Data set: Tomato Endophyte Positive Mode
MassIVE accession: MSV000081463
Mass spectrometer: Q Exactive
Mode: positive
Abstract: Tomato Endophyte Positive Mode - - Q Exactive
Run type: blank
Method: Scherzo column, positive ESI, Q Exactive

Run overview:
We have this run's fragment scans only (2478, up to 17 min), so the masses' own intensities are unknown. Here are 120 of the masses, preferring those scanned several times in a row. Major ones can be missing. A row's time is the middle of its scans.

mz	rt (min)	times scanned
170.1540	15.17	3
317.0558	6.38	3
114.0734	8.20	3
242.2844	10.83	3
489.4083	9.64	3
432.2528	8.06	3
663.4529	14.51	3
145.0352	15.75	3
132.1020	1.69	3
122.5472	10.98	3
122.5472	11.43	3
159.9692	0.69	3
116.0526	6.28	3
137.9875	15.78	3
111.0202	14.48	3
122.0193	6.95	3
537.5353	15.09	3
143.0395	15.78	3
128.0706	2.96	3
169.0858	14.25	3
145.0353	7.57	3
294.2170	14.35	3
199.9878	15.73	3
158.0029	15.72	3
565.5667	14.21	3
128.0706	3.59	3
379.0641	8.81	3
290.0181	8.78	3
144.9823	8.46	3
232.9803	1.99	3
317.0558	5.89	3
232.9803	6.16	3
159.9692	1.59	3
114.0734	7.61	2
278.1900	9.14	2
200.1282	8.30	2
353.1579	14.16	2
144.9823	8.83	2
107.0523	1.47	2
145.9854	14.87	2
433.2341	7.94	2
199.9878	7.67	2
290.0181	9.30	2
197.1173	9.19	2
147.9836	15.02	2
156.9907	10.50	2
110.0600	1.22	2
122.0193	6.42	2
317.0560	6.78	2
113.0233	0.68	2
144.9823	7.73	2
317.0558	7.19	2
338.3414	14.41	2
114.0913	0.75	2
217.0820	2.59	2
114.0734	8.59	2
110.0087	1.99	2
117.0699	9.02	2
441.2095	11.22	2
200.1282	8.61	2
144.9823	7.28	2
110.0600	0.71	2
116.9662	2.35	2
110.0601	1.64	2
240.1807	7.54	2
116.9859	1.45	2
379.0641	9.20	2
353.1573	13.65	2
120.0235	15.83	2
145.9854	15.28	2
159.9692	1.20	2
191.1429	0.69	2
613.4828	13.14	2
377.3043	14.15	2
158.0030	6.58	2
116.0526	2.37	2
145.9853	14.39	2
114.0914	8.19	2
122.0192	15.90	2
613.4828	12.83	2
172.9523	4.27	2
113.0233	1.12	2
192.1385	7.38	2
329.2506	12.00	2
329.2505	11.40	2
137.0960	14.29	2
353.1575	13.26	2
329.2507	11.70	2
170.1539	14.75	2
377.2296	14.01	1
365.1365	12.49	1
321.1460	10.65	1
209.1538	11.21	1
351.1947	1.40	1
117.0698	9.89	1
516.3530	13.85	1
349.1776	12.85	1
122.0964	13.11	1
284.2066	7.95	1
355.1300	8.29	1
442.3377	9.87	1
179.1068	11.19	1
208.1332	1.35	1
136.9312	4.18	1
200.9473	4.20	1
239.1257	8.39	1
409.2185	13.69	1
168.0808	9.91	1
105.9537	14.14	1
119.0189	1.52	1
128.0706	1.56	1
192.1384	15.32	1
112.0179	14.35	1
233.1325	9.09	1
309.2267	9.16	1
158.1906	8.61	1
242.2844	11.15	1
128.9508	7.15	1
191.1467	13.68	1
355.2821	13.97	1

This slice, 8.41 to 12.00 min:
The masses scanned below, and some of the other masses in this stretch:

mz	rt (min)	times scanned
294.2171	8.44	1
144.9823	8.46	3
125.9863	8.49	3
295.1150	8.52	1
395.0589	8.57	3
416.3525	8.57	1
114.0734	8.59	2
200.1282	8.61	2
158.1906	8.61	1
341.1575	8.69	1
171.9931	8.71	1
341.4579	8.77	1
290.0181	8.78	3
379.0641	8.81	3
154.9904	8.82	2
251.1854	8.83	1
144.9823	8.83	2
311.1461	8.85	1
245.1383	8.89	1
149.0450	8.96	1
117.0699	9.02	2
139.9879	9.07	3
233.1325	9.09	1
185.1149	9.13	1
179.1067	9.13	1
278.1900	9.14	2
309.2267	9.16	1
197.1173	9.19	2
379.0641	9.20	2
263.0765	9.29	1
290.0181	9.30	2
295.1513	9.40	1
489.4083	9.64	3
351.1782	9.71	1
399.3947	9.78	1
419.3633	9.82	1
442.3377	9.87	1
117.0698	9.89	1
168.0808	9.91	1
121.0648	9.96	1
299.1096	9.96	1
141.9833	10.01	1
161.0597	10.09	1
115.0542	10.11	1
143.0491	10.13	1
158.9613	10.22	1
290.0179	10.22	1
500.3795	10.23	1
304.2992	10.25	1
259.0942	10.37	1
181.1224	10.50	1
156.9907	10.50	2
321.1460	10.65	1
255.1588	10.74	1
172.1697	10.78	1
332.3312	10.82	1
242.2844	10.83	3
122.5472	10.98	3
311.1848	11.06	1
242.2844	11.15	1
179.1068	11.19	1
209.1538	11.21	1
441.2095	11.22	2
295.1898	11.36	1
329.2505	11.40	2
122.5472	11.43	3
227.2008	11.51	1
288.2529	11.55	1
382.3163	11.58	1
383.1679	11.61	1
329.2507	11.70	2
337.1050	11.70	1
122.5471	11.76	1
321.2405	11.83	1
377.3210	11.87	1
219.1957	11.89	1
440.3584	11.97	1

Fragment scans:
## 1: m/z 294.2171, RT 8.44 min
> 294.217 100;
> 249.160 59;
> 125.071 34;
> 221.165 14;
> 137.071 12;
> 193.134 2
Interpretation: Ranked ion formulas (unconfirmed): C16H28N3O2+, score 0.31. Losses from the precursor: C2H7N to 249.160. By mass alone: 137.071 C7H9N2O+, 125.071 C6H9N2O+.

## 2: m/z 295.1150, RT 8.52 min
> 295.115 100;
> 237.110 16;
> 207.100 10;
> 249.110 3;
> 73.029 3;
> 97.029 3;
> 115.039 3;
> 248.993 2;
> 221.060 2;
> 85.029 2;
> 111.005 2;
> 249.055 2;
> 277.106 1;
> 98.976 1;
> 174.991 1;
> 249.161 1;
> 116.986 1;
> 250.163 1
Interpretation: Best ion formula, uncertain: C13H20NaO6+. This scan alone may not settle the call.
Fragment ions:
295.115 = precursor
277.106 = C13H18NaO5+ (loss of H2O)
249.110 = C12H18NaO4+ (loss of CH2O2)
237.110 = C11H18NaO4+ (loss of C2H2O2)
207.100 = C10H16NaO3+ (loss of C3H4O3)
115.039 = C5H7O3+
111.005 = C3H4NaO3+
97.029 = C5H5O2+
85.029 = C4H5O2+
73.029 = C3H5O2+

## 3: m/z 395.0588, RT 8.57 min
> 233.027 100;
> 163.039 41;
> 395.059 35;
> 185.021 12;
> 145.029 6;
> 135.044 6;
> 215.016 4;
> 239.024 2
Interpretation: Tentatively 2-O-caffeoylglucaric acid, O=C(C=Cc1ccc(O)c(O)c1)OC(C(=O)O)C(O)C(O)C(O)C(=O)O (C15H16O11, [M+Na]+).
Chance of each structure for C15H16O11 [M+Na]+:
2-O-caffeoylglucaric acid, O=C(C=Cc1ccc(O)c(O)c1)OC(C(=O)O)C(O)C(O)C(O)C(=O)O 0.60
O=C(C=Cc1ccc(O)c(O)c1)OC(=O)C(O)C(O)C(O)C(O)C(=O)O 0.04
other 0.36
Fragment ions:
395.059 = precursor
233.027 = C6H10NaO8+
215.016 = C6H8NaO7+
185.021 = C9H6NaO3+
163.039 = C9H7O3+
145.029 = C9H5O2+
135.044 = C8H7O2+

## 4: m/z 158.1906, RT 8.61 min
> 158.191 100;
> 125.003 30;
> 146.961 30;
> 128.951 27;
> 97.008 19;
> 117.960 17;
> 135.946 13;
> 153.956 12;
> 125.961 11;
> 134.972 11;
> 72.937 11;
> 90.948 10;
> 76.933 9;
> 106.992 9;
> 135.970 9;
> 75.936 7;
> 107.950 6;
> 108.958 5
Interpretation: Not annotated.

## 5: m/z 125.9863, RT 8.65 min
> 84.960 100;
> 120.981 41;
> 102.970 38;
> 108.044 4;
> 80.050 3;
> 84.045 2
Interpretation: Likely calcium adduct ion: CaC3H4NO2+.

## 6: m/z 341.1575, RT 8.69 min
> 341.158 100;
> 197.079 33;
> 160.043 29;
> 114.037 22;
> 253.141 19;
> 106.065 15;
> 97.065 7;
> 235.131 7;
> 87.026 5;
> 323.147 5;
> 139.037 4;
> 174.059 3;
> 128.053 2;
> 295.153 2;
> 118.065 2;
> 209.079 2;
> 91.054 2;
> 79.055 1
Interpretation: Best ion formula, uncertain: C15H26NaO7+. This scan alone may not settle the call.
Fragment ions:
341.158 = precursor
323.147 = C15H24NaO6+ (loss of H2O)
295.153 = C14H24NaO5+ (loss of CH2O2)
253.141 = C12H22NaO4+ (loss of C3H4O3)
235.131 = C12H20NaO3+
209.079 = C9H14NaO4+
197.079 = C8H14NaO4+
139.037 = C5H8NaO3+
97.065 = C6H9O+
91.054 = C7H7+

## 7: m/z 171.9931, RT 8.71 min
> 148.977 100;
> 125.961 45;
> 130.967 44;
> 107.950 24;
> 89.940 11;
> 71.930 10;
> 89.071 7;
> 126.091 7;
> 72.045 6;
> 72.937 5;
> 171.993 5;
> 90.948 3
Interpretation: Likely iron adduct ion: FeC4H8N2O2+.

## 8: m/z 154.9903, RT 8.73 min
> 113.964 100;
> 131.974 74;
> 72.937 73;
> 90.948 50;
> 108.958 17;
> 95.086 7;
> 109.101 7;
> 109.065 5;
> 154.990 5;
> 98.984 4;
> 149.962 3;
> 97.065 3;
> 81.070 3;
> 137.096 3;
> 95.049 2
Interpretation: Likely inorganic or metal-containing ion.

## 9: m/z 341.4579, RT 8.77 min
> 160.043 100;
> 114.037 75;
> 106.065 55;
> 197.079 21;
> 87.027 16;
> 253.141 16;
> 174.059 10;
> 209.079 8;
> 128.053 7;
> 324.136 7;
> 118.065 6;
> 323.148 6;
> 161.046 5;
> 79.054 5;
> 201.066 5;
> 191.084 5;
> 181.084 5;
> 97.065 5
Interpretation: By mass alone: 118.065 C8H8N+, 106.065 C7H8N+, 79.054 C6H7+.

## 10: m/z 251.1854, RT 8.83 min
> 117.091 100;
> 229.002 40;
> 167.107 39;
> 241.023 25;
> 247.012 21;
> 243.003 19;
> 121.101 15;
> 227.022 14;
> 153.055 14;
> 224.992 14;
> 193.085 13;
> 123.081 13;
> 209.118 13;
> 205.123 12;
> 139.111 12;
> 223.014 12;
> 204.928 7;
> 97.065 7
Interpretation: Best ion formula, uncertain: C12H27O5+.

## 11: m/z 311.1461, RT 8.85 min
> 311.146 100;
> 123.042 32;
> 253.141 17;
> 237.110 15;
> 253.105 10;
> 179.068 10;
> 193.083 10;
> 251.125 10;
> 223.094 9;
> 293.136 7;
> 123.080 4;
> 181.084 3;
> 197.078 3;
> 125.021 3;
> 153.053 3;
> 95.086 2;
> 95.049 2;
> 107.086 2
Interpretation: C14H24NaO6+; most likely C14H24O6 as [M+Na]+. No structure assigned.
Fragment ions:
311.146 = precursor
293.136 = C14H22NaO5+ (loss of H2O)
253.141 = C12H22NaO4+ (loss of C2H2O2)
253.105 = C11H18NaO5+ (loss of C3H6O)
251.125 = C12H20NaO4+ (loss of C2H4O2)
237.110 = C11H18NaO4+ (loss of C3H6O2)
223.094 = C10H16NaO4+ (loss of C4H8O2)
197.078 = C8H14NaO4+
193.083 = C9H14NaO3+
181.084 = C8H14NaO3+
179.068 = C8H12NaO3+
153.053 = C6H10NaO3+
125.021 = C4H6NaO3+
123.080 = C8H11O+
123.042 = C5H8NaO2+
107.086 = C8H11+
95.086 = C7H11+
95.049 = C6H7O+

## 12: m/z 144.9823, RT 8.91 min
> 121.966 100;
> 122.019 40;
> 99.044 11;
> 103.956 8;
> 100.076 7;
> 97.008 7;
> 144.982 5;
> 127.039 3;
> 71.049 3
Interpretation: Likely inorganic or metal-containing ion.

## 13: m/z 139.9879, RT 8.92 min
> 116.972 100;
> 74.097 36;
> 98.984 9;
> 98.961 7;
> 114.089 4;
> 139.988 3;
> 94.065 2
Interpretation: Likely inorganic or metal-containing ion.

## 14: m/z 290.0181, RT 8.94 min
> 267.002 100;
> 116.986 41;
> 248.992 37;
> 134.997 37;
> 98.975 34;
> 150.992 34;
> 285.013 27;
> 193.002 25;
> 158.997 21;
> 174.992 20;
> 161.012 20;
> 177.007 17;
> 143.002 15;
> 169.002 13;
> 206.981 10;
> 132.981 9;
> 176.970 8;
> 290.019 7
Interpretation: Likely metal adduct ion.

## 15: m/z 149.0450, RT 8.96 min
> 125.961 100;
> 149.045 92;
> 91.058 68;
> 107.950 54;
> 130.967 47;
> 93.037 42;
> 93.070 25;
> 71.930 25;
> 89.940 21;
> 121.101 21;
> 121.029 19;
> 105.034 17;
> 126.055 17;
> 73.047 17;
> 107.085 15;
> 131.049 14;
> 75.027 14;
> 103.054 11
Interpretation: By mass alone: 126.055 C6H8NO2+.

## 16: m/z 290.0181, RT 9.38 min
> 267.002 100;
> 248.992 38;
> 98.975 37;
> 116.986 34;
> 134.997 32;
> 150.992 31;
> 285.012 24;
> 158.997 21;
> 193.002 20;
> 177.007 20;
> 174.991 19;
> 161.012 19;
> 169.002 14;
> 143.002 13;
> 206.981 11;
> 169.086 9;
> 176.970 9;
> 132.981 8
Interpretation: Likely metal adduct ion.

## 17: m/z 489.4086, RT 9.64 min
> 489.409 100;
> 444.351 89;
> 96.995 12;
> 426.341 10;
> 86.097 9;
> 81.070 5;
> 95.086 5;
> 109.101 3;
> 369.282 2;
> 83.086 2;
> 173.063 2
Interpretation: Ranked ion formulas (unconfirmed): C27H57N2O3S+, score 0.35. Losses from the precursor: C2H7N to 444.351. By mass alone: 95.086 C7H11+, 86.097 C5H12N+, 81.070 C6H9+.

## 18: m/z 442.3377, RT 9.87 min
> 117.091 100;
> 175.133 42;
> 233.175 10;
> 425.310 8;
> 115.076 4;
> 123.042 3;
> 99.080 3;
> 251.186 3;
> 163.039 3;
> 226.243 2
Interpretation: Likely PPG (7), CC(O)COC(C)COC(C)COC(C)COC(C)COC(C)COC(C)CO (C21H44O8, [M+NH4]+). Class: Organooxygen compounds.
Chance of each structure for C21H44O8 [M+NH4]+:
PPG (7), CC(O)COC(C)COC(C)COC(C)COC(C)COC(C)COC(C)CO 0.76
CC(O)COCC(C)OCC(C)OCC(C)OCC(C)OCC(C)OCC(C)O 0.04
other 0.20
Fragment ions:
425.310 = C21H45O8+ (loss of NH3)
233.175 = C12H25O4+
175.133 = C9H19O3+
117.091 = C6H13O2+

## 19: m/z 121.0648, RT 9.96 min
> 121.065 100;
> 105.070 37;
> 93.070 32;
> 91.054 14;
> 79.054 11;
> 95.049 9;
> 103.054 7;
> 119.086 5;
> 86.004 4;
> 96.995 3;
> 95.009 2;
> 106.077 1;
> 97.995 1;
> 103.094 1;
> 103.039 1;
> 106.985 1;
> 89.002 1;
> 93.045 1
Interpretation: The ion is C8H9O+. Class: Benzene and substituted derivatives.
Fragment ions:
121.065 = precursor
103.054 = C8H7+ (loss of H2O)
95.049 = C6H7O+ (loss of C2H2)
93.070 = C7H9+ (loss of CO)
91.054 = C7H7+ (loss of CH2O)
79.054 = C6H7+ (loss of C2H2O)

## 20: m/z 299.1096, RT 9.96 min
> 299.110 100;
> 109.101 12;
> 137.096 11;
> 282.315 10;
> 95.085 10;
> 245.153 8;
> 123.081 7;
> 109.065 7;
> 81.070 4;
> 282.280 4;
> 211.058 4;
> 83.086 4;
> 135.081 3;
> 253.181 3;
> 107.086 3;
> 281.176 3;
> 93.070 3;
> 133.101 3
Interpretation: By mass alone: 137.096 C9H13O+, 135.081 C9H11O+, 133.101 C10H13+, 123.081 C8H11O+, 109.101 C8H13+, 109.065 C7H9O+, 107.086 C8H11+, 95.085 C7H11+, 93.070 C7H9+, 83.086 C6H11+, 81.070 C6H9+.

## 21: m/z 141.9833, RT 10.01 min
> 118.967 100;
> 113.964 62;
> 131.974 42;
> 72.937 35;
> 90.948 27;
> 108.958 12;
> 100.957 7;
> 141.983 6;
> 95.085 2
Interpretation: Likely inorganic or metal-containing ion.

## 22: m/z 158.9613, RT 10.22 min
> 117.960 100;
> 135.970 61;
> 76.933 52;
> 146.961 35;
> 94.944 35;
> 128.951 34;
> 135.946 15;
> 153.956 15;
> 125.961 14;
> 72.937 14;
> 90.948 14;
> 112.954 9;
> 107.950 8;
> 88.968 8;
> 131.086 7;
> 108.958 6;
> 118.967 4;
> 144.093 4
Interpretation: Likely salt cluster ion.

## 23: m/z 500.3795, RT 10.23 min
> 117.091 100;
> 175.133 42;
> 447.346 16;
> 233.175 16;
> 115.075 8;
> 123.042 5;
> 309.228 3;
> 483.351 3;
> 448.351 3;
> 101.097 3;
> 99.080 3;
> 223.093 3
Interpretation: Likely PPG (8), CC(O)COC(C)COC(C)COC(C)COC(C)COC(C)COC(C)COC(C)CO (C24H50O9, [M+NH4]+). Class: Organooxygen compounds.
Chance of each structure for C24H50O9 [M+NH4]+:
PPG (8), CC(O)COC(C)COC(C)COC(C)COC(C)COC(C)COC(C)COC(C)CO 0.76
OCCCOCCCOCCCOCCCOCCCOCCCOCCCOCCCO 0.05
CC(O)COC(C)COC(C)COC(C)COCC(C)OCC(C)OCC(C)OCC(C)O 0.04
other 0.15
Fragment ions:
233.175 = C12H25O4+
175.133 = C9H19O3+
117.091 = C6H13O2+
115.075 = C6H11O2+

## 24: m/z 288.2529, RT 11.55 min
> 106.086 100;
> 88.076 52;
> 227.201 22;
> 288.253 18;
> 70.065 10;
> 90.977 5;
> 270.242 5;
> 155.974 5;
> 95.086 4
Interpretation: C16H33NO3, seen as [M+H]+. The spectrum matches Lauryl diethanolamide, CCCCCCCCCCCC(=O)N(CCO)CCO (MSI level 2). The spectrum does not place double bonds or branches.
Fragment ions:
288.253 = precursor
270.242 = C16H32NO2+ (loss of H2O)
227.201 = C14H27O2+ (loss of C2H7NO)
106.086 = C4H12NO2+
95.086 = C7H11+
88.076 = C4H10NO+
70.065 = C4H8N+

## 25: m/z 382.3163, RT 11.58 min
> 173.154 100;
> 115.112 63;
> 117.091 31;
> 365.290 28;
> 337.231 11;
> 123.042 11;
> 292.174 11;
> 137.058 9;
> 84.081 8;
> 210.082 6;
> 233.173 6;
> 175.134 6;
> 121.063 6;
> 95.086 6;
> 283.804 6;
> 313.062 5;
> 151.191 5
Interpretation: C19H44NO6+; most likely C19H40O6 as [M+NH4]+. No structure assigned. Class: Organooxygen compounds.
Chance of each structure for C19H40O6 [M+NH4]+:
5,8,11,14-tetramethyl-4,7,10,13,16-pentaoxaicosan-2-ol, CCCCOCC(C)OCC(C)OCC(C)OCC(C)OCC(C)O 0.47
CCCCOC(C)COC(C)COC(C)COC(C)COC(C)CO 0.11
CC(C)COC(C)COC(C)COC(C)COC(C)COC(C)CO 0.09
other 0.33
Fragment ions:
365.290 = C19H41O6+ (loss of NH3)
175.134 = C9H19O3+
173.154 = C10H21O2+
117.091 = C6H13O2+
115.112 = C7H15O+
95.086 = C7H11+

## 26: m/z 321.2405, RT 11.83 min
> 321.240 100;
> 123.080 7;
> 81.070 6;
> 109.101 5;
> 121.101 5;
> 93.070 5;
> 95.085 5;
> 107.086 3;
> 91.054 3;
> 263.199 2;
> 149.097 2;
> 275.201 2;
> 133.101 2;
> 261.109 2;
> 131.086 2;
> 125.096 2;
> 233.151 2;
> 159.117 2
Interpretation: The ion is C18H34NaO3+. This ion alone may not settle the call.
Fragment ions:
321.240 = precursor
263.199 = C15H28NaO2+ (loss of C3H6O)
233.151 = C13H22NaO2+ (loss of C5H12O)
159.117 = C12H15+
149.097 = C10H13O+
133.101 = C10H13+
131.086 = C10H11+
125.096 = C8H13O+
123.080 = C8H11O+
121.101 = C9H13+
109.101 = C8H13+
107.086 = C8H11+
95.085 = C7H11+
93.070 = C7H9+
91.054 = C7H7+
81.070 = C6H9+

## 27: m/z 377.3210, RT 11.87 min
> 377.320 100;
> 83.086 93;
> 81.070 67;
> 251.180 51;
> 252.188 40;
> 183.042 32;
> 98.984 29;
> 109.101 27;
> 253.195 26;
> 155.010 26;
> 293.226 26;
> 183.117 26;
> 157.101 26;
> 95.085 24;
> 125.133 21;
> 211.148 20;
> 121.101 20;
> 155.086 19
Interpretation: The ion is C28H41+. Class: Steroids and steroid derivatives.
Chance of each structure:
CC(C)C(C)C=CC(C)C1CCC2C3=CC=C4C=CCCC4(C)C3=CCC21C as [M+H]+ 0.10
1alpha-hydroxyvitamin D2, C=C1C(=CC=C2CCCC3(C)C2CCC3C(C)C=CC(C)C(C)C)CC(O)CC1O as [M+H-2H2O]+ 0.03
other 0.87
Fragment ions:
377.320 = precursor
293.226 = C22H29+ (loss of C6H12)
253.195 = C19H25+
252.188 = C19H24+•
251.180 = C19H23+
211.148 = C16H19+
183.117 = C14H15+
157.101 = C12H13+
155.086 = C12H11+
125.133 = C9H17+
121.101 = C9H13+
109.101 = C8H13+
95.085 = C7H11+
83.086 = C6H11+
81.070 = C6H9+

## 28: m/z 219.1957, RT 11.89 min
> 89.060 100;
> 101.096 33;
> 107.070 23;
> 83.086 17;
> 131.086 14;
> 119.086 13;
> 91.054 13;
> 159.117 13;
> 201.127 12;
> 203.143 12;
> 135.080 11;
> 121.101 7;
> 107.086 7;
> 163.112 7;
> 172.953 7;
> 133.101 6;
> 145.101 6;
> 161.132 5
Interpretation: C12H27O3+; most likely C12H26O3 as [M+H]+. No structure assigned. Class: Organooxygen compounds.
Fragment ions:
121.101 = C9H13+
107.086 = C8H11+
107.070 = C4H11O3+
101.096 = C6H13O+
83.086 = C6H11+

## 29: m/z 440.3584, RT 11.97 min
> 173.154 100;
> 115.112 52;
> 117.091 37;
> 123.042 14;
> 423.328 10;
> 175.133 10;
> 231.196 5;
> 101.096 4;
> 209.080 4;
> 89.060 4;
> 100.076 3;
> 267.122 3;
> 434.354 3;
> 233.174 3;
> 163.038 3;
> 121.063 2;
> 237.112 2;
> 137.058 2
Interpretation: C22H50NO7+; most likely C22H46O7 as [M+NH4]+. No structure assigned. Class: Organooxygen compounds.
Chance of each structure for C22H46O7 [M+NH4]+:
CCCCOCC(C)OCC(C)OCC(C)OCC(C)OCC(C)OCC(C)O 0.42
CCCCOC(C)COC(C)COC(C)COC(C)COC(C)COC(C)CO 0.18
CC(C)COC(C)COC(C)COC(C)COC(C)COC(C)COC(C)CO 0.09
other 0.31
Fragment ions:
231.196 = C13H27O3+
175.133 = C9H19O3+
173.154 = C10H21O2+
117.091 = C6H13O2+
115.112 = C7H15O+
101.096 = C6H13O+

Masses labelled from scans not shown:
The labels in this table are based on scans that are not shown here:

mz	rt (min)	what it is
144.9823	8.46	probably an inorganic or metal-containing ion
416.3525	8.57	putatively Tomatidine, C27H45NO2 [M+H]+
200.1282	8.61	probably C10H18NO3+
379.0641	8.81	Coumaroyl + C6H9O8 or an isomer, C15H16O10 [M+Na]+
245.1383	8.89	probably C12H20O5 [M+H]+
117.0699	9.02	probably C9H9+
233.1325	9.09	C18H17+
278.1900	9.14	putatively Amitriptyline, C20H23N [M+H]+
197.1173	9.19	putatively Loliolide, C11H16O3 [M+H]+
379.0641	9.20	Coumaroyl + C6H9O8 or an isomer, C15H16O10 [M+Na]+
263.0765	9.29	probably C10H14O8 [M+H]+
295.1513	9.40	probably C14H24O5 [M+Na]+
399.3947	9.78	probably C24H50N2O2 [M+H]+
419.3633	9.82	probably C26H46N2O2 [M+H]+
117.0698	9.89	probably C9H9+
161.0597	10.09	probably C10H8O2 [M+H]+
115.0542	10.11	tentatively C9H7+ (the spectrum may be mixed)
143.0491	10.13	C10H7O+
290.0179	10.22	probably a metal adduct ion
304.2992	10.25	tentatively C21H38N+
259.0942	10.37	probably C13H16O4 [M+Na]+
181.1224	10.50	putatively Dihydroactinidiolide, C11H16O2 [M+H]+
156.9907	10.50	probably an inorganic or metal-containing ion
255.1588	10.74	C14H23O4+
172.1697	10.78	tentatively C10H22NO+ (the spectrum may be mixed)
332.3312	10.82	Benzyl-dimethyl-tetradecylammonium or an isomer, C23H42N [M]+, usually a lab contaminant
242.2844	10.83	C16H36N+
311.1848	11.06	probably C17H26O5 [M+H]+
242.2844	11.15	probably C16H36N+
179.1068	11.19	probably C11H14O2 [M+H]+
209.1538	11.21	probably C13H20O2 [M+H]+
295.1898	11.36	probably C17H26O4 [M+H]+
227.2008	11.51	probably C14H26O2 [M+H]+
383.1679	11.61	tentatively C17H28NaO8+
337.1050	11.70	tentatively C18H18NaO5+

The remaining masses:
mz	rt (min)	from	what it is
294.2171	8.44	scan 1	not assigned
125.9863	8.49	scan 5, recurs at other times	probably a calcium adduct ion (perhaps background, or a peak's tail)
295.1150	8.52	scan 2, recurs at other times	tentatively C13H20NaO6+ (perhaps background, or a peak's tail)
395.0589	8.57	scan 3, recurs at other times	tentatively 2-O-caffeoylglucaric acid, C15H16O11 [M+Na]+ (perhaps background, or a peak's tail)
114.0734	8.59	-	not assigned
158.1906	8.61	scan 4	not assigned
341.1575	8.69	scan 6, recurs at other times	tentatively C15H26NaO7+ (perhaps background, or a peak's tail)
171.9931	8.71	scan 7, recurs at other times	probably an iron adduct ion (perhaps background, or a peak's tail)
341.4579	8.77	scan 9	not assigned
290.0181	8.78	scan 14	probably a metal adduct ion
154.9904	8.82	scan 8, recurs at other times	probably an inorganic or metal-containing ion (perhaps background, or a peak's tail)
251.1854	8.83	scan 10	tentatively C12H27O5+
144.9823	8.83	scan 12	probably an inorganic or metal-containing ion
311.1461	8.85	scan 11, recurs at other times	probably C14H24O6 [M+Na]+ (perhaps background, or a peak's tail)
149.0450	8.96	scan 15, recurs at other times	not assigned (perhaps background, or a peak's tail)
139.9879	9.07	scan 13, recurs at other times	probably an inorganic or metal-containing ion (perhaps background, or a peak's tail)
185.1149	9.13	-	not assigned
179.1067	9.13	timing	probably [M+H-H2O]+ of the molecule that gives 197.1173 (putatively Loliolide)
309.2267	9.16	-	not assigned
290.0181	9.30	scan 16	probably a metal adduct ion
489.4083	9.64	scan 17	not assigned
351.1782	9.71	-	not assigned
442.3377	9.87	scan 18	likely PPG (7), C21H44O8 [M+NH4]+, usually a lab contaminant
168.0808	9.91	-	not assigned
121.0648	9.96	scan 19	C8H9O+
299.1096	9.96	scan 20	not assigned
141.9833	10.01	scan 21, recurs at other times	probably an inorganic or metal-containing ion (perhaps background, or a peak's tail)
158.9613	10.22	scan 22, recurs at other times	probably a salt cluster ion (perhaps background, or a peak's tail)
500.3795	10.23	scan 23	likely PPG (8), C24H50O9 [M+NH4]+, usually a lab contaminant
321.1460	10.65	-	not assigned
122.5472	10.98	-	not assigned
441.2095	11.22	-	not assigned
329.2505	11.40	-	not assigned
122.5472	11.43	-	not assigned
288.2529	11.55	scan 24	putatively Lauryl diethanolamide or an isomer, C16H33NO3 [M+H]+, usually a lab contaminant
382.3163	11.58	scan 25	probably C19H40O6 [M+NH4]+
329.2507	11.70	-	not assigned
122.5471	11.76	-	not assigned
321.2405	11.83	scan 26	probably C18H34NaO3+
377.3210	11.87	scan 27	C28H41+
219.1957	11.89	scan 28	probably C12H26O3 [M+H]+
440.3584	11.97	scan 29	probably C22H46O7 [M+NH4]+

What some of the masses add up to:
- At 9.19 min, 2 masses probably come from one molecule, putatively Loliolide (C11H16O3): 197.1173 [M+H]+ and 179.1067 [M+H-H2O]+.